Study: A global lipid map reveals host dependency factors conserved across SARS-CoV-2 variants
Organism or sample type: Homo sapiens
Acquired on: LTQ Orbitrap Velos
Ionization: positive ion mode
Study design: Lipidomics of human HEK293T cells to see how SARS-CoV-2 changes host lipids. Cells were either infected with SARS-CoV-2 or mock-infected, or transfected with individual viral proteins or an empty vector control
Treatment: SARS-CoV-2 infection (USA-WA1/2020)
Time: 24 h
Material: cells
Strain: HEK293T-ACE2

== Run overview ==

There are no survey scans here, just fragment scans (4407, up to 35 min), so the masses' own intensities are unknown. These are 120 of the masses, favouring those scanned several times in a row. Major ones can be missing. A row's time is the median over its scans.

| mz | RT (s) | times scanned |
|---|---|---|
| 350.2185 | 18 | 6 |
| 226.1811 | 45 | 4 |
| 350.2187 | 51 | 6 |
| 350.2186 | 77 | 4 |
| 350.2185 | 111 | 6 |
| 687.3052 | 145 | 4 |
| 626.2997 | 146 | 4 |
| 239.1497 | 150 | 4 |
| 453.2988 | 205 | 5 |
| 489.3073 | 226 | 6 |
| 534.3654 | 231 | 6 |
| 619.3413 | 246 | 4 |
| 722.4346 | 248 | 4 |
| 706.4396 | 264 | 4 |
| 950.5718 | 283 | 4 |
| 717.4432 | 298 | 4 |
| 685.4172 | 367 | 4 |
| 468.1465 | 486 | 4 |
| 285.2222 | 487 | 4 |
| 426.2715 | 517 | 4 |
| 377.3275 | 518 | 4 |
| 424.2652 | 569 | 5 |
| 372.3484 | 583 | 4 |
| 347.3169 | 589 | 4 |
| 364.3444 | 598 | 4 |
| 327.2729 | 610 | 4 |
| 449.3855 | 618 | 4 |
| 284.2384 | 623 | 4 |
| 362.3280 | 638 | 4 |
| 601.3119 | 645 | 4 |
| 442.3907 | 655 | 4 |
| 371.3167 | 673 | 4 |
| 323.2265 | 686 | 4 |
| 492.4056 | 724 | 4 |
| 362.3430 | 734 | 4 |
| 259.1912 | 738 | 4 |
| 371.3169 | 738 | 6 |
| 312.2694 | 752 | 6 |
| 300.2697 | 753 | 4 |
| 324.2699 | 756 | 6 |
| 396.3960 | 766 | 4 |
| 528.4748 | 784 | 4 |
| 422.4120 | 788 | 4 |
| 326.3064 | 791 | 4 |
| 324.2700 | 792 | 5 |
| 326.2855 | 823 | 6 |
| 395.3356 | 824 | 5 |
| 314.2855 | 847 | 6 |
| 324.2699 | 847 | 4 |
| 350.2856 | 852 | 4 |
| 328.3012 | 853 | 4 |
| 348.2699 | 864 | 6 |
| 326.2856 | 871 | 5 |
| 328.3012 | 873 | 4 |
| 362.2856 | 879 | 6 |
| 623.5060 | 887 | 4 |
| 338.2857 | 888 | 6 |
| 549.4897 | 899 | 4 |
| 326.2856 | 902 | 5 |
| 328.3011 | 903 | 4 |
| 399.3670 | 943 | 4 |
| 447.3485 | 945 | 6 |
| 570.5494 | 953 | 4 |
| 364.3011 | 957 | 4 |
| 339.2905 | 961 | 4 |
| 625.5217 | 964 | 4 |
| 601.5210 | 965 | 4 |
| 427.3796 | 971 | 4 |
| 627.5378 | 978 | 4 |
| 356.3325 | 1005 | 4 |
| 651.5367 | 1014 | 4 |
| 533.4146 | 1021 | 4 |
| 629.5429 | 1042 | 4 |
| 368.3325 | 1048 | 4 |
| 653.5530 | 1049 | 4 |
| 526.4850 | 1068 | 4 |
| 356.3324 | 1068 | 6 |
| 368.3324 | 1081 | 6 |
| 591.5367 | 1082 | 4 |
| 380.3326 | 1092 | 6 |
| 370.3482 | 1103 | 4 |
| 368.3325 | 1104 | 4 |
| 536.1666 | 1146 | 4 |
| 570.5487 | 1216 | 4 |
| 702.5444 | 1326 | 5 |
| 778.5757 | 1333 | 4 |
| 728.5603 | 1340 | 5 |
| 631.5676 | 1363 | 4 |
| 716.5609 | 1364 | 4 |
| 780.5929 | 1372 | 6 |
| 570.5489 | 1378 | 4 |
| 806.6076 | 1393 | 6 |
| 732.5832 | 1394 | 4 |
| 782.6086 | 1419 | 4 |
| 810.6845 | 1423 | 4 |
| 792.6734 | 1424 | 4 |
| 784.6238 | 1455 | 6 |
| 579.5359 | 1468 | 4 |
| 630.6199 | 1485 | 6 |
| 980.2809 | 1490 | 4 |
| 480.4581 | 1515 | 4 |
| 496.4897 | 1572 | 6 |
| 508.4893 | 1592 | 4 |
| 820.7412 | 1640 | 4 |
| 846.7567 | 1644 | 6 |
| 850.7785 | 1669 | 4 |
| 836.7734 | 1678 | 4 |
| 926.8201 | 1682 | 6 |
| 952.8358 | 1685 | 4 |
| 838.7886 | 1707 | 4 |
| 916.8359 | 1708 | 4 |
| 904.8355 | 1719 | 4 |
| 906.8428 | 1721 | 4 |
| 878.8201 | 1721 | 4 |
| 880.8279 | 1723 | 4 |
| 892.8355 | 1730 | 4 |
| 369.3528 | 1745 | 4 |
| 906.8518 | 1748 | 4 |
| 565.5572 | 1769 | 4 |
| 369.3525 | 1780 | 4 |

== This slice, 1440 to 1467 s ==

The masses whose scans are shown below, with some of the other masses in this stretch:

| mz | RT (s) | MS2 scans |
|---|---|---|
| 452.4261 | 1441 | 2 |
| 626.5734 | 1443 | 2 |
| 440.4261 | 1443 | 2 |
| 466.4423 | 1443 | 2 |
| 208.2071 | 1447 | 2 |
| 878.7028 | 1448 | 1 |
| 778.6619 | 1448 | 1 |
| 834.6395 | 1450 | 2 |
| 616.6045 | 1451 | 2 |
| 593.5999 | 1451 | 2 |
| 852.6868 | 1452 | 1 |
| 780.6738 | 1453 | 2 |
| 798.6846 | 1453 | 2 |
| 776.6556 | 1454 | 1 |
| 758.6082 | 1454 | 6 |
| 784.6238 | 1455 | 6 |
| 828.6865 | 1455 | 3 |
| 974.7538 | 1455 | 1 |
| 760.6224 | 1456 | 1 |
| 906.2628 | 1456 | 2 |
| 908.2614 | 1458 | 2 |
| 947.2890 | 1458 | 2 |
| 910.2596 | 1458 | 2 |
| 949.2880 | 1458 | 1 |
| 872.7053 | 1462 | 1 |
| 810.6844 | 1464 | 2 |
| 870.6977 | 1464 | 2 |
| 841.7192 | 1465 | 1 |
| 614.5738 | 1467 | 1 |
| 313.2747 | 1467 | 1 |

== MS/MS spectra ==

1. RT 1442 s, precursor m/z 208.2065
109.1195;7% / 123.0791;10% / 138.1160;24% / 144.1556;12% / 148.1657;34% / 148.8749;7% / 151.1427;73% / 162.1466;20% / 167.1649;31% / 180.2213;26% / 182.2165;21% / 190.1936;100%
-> Best ion formula, uncertain: C14H26N+. Much of the strong signal is not assigned to this ion.

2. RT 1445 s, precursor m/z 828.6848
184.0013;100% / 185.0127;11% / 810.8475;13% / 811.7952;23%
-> Likely formula C48H94NO7P ([M+H]+, ion C48H95NO7P+). This scan alone may not settle the call. Confidence 0.76.
Assigned peaks:
- 184.0013 C3H7NO6P+

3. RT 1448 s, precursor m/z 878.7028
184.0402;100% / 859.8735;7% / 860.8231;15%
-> Tentatively the lipid PC 44:3 (C52H98NO8P, [M+H-H2O]+). This scan alone may not settle the call. Confidence 0.66.
Assigned peaks:
- 184.0402 C11H6NO2+

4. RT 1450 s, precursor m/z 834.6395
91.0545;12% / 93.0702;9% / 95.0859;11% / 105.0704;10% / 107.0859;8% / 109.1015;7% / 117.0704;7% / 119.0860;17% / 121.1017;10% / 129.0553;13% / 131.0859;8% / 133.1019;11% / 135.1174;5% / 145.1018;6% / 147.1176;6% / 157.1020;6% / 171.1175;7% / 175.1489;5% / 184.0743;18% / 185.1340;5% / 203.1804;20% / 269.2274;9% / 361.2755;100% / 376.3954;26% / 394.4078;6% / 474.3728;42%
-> Ion formula C49H89NO7P+; adduct and structure open. Confidence 0.93.
Assigned peaks:
- 91.0545 C7H7+
- 93.0702 C7H9+
- 95.0859 C7H11+
- 105.0704 C8H9+
- 107.0859 C8H11+
- 109.1015 C8H13+
- 117.0704 C9H9+
- 119.0860 C9H11+
- 121.1017 C9H13+
- 129.0553 C6H9O3+
- 131.0859 C10H11+
- 133.1019 C10H13+
- 135.1174 C10H15+
- 145.1018 C11H13+
- 147.1176 C11H15+
- 157.1020 C12H13+
- 171.1175 C13H15+
- 175.1489 C13H19+
- 184.0743 C5H15NO4P+
- 185.1340 C14H17+
- 203.1804 C15H23+
- 269.2274 C20H29+
- 361.2755 C23H37O3+
- 376.3954 C26H50N+
- 474.3728 C26H53NO4P+

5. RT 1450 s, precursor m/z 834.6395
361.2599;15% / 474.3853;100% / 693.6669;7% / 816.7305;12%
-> Ion formula C49H89NO7P+; adduct and structure open. This scan alone may not settle the call. Confidence 0.91.

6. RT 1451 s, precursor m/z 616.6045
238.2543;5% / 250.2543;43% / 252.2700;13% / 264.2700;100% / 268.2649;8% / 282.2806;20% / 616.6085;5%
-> Cer 41:2;O2, C41H79NO3, [M+H-H2O]+; ceramide by its class-specific fragments.
Assigned peaks:
- 238.2543 C16H32N+
- 250.2543 C17H32N+
- 252.2700 C17H34N+
- 264.2700 C18H34N+
- 268.2649 C17H34NO+
- 282.2806 C18H36NO+
- 616.6085 C41H78NO2+ precursor

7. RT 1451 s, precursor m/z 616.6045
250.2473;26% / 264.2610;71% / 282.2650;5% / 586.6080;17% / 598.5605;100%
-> Ion formula C41H78NO2+; adduct and structure open. This scan alone may not settle the call. Much of the strong signal is not assigned to this ion.

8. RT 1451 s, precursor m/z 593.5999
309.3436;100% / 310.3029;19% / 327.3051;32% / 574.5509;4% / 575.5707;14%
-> Ion formula C38H77N2O2+; adduct and structure open. This scan alone may not settle the call. Much of the strong signal is not assigned to this ion.

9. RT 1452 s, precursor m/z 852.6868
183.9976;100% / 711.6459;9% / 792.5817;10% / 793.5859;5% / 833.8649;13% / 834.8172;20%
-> Best ion formula, uncertain: C50H95NO7P+. This scan alone may not settle the call. Much of the strong signal is not assigned to this ion.

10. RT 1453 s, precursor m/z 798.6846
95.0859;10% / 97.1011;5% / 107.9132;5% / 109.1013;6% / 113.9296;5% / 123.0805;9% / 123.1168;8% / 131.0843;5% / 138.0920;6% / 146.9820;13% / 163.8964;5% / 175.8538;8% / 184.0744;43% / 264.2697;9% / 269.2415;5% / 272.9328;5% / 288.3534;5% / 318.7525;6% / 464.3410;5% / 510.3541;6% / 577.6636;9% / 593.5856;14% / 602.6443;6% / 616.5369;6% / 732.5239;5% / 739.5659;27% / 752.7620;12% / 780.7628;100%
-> Low-mass fragments fit 138.0920 C8H12NO+, 123.1168 C9H15+, 109.1013 C8H13+, 97.1011 C7H13+, 95.0859 C7H11+.

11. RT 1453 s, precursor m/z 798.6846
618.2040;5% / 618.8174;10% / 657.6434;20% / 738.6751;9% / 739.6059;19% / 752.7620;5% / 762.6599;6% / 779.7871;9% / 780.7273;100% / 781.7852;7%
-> Best ion formula, uncertain: C47H92NO8+. This scan alone may not settle the call.

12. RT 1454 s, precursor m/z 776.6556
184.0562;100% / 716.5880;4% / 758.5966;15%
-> Best ion formula, uncertain: C44H91NO7P+. This ion alone may not settle the call.

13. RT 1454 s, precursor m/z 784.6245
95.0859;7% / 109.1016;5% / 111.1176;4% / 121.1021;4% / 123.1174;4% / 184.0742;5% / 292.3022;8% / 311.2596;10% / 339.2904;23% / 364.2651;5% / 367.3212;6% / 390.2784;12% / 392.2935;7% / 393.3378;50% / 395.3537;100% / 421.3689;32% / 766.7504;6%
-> Ion formula C45H87NO7P+; adduct and structure open. Confidence 1.00. Likely class: Glycerophospholipids.
Assigned peaks:
- 95.0859 C7H11+
- 109.1016 C8H13+
- 111.1176 C8H15+
- 121.1021 C9H13+
- 123.1174 C9H15+
- 184.0742 C5H15NO4P+
- 311.2596 C19H35O3+
- 339.2904 C21H39O3+
- 364.2651 C25H34NO+
- 367.3212 C23H43O3+
- 390.2784 C20H41NO4P+
- 392.2935 C20H43NO4P+
- 393.3378 C25H45O3+
- 395.3537 C25H47O3+
- 421.3689 C27H49O3+

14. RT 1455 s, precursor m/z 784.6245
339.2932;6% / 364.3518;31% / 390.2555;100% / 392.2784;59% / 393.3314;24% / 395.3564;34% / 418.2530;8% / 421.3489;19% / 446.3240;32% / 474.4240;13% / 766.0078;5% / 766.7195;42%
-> Best ion formula, uncertain: C45H87NO7P+.

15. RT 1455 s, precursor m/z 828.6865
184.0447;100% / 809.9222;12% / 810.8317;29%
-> Best ion formula, uncertain: C48H95NO7P+. This scan alone may not settle the call. Confidence 0.72.

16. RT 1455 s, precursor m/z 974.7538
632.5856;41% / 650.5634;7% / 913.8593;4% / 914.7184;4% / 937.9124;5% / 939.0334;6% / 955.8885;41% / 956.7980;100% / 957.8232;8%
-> Best ion formula, uncertain: C54H104NO13+. This scan alone may not settle the call. Much of the strong signal is not assigned to this ion.

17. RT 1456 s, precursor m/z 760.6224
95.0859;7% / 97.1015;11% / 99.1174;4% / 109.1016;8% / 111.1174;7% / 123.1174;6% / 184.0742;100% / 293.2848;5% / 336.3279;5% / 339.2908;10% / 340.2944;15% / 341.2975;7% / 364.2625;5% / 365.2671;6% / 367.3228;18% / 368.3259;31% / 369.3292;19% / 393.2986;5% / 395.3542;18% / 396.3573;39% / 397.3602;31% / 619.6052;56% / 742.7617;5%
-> Ion formula C43H87NO7P+; adduct and structure open. Confidence 0.98. Likely class: Glycerophospholipids.
Assigned peaks:
- 95.0859 C7H11+
- 97.1015 C7H13+
- 99.1174 C7H15+
- 109.1016 C8H13+
- 111.1174 C8H15+
- 123.1174 C9H15+
- 184.0742 C5H15NO4P+
- 293.2848 C20H37O+
- 336.3279 C22H42NO+
- 339.2908 C21H39O3+
- 364.2625 C18H39NO4P+
- 367.3228 C23H43O3+
- 395.3542 C25H47O3+
- 619.6052 C41H79O3+ (C2H8NO4P lost)

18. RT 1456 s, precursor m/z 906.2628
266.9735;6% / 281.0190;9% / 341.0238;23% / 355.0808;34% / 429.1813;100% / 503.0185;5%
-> Likely siloxane background ion. This scan alone may not settle the call. Confidence 0.93.

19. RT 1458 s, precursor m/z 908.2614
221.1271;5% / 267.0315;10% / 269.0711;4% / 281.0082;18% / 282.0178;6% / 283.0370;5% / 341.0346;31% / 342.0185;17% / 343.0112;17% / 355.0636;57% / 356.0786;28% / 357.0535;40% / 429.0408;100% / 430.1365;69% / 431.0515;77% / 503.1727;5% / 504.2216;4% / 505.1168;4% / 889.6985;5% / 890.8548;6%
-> Likely siloxane background ion. This scan alone may not settle the call. Confidence 0.93.

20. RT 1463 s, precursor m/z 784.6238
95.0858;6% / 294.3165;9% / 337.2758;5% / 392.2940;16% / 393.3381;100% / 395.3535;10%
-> Ion formula C45H87NO7P+; adduct and structure open. Confidence 1.00.
Assigned peaks:
- 95.0858 C7H11+
- 294.3165 C20H40N+
- 337.2758 C21H37O3+
- 392.2940 C20H43NO4P+
- 393.3381 C25H45O3+
- 395.3535 C25H47O3+

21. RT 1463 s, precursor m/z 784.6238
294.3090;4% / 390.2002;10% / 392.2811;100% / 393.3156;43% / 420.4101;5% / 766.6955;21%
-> Probably PE 40:1, C45H88NO8P, as [M+H-H2O]+. Confidence 0.71.
Assigned peaks:
- 392.2811 C23H38NO4+

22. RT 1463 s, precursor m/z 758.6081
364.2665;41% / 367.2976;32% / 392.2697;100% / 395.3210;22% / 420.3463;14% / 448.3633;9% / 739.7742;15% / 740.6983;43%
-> Probably PE 38:0, C43H86NO8P, as [M+H-H2O]+. Confidence 0.71.
Assigned peaks:
- 367.2976 C19H44O4P+
- 395.3210 C27H41NO+•

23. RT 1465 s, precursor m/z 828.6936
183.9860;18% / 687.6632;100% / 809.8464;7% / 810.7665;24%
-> Best ion formula, uncertain: C48H94NO9+. This scan alone may not settle the call.

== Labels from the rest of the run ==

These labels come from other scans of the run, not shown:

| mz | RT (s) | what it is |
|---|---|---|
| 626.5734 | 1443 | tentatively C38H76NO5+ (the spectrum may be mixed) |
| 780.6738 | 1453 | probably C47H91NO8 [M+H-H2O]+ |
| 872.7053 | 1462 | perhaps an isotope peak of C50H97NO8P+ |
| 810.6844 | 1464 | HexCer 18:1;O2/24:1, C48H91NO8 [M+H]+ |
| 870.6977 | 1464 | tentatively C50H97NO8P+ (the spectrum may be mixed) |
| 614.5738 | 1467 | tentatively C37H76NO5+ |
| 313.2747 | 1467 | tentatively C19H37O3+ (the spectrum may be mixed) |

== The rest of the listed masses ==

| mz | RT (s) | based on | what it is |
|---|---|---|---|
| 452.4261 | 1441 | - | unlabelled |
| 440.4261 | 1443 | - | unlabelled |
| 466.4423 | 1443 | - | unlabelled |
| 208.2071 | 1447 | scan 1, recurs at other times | tentatively C14H26N+ (the spectrum may be mixed) (perhaps background, or a peak's tail) |
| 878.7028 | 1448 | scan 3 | tentatively PC 44:3, C52H98NO8P [M+H-H2O]+ |
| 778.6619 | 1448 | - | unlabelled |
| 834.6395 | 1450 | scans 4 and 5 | C49H89NO7P+ |
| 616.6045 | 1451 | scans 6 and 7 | Cer 41:2;O2, C41H79NO3 [M+H-H2O]+ |
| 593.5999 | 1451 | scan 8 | probably C38H77N2O2+ (the spectrum may be mixed) |
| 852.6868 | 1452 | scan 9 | tentatively C50H95NO7P+ (the spectrum may be mixed) |
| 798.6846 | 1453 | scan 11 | tentatively C47H92NO8+ |
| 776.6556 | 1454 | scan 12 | tentatively C44H91NO7P+ |
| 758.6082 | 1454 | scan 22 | likely PE 38:0, C43H86NO8P [M+H-H2O]+ |
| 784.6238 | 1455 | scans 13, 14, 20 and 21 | likely PE 40:1, C45H88NO8P [M+H-H2O]+ |
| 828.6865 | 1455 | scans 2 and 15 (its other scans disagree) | probably C48H94NO7P [M+H]+ |
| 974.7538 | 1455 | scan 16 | tentatively C54H104NO13+ (the spectrum may be mixed) |
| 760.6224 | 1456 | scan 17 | C43H87NO7P+ |
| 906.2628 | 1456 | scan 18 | probably a siloxane background ion |
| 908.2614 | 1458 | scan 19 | probably a siloxane background ion |
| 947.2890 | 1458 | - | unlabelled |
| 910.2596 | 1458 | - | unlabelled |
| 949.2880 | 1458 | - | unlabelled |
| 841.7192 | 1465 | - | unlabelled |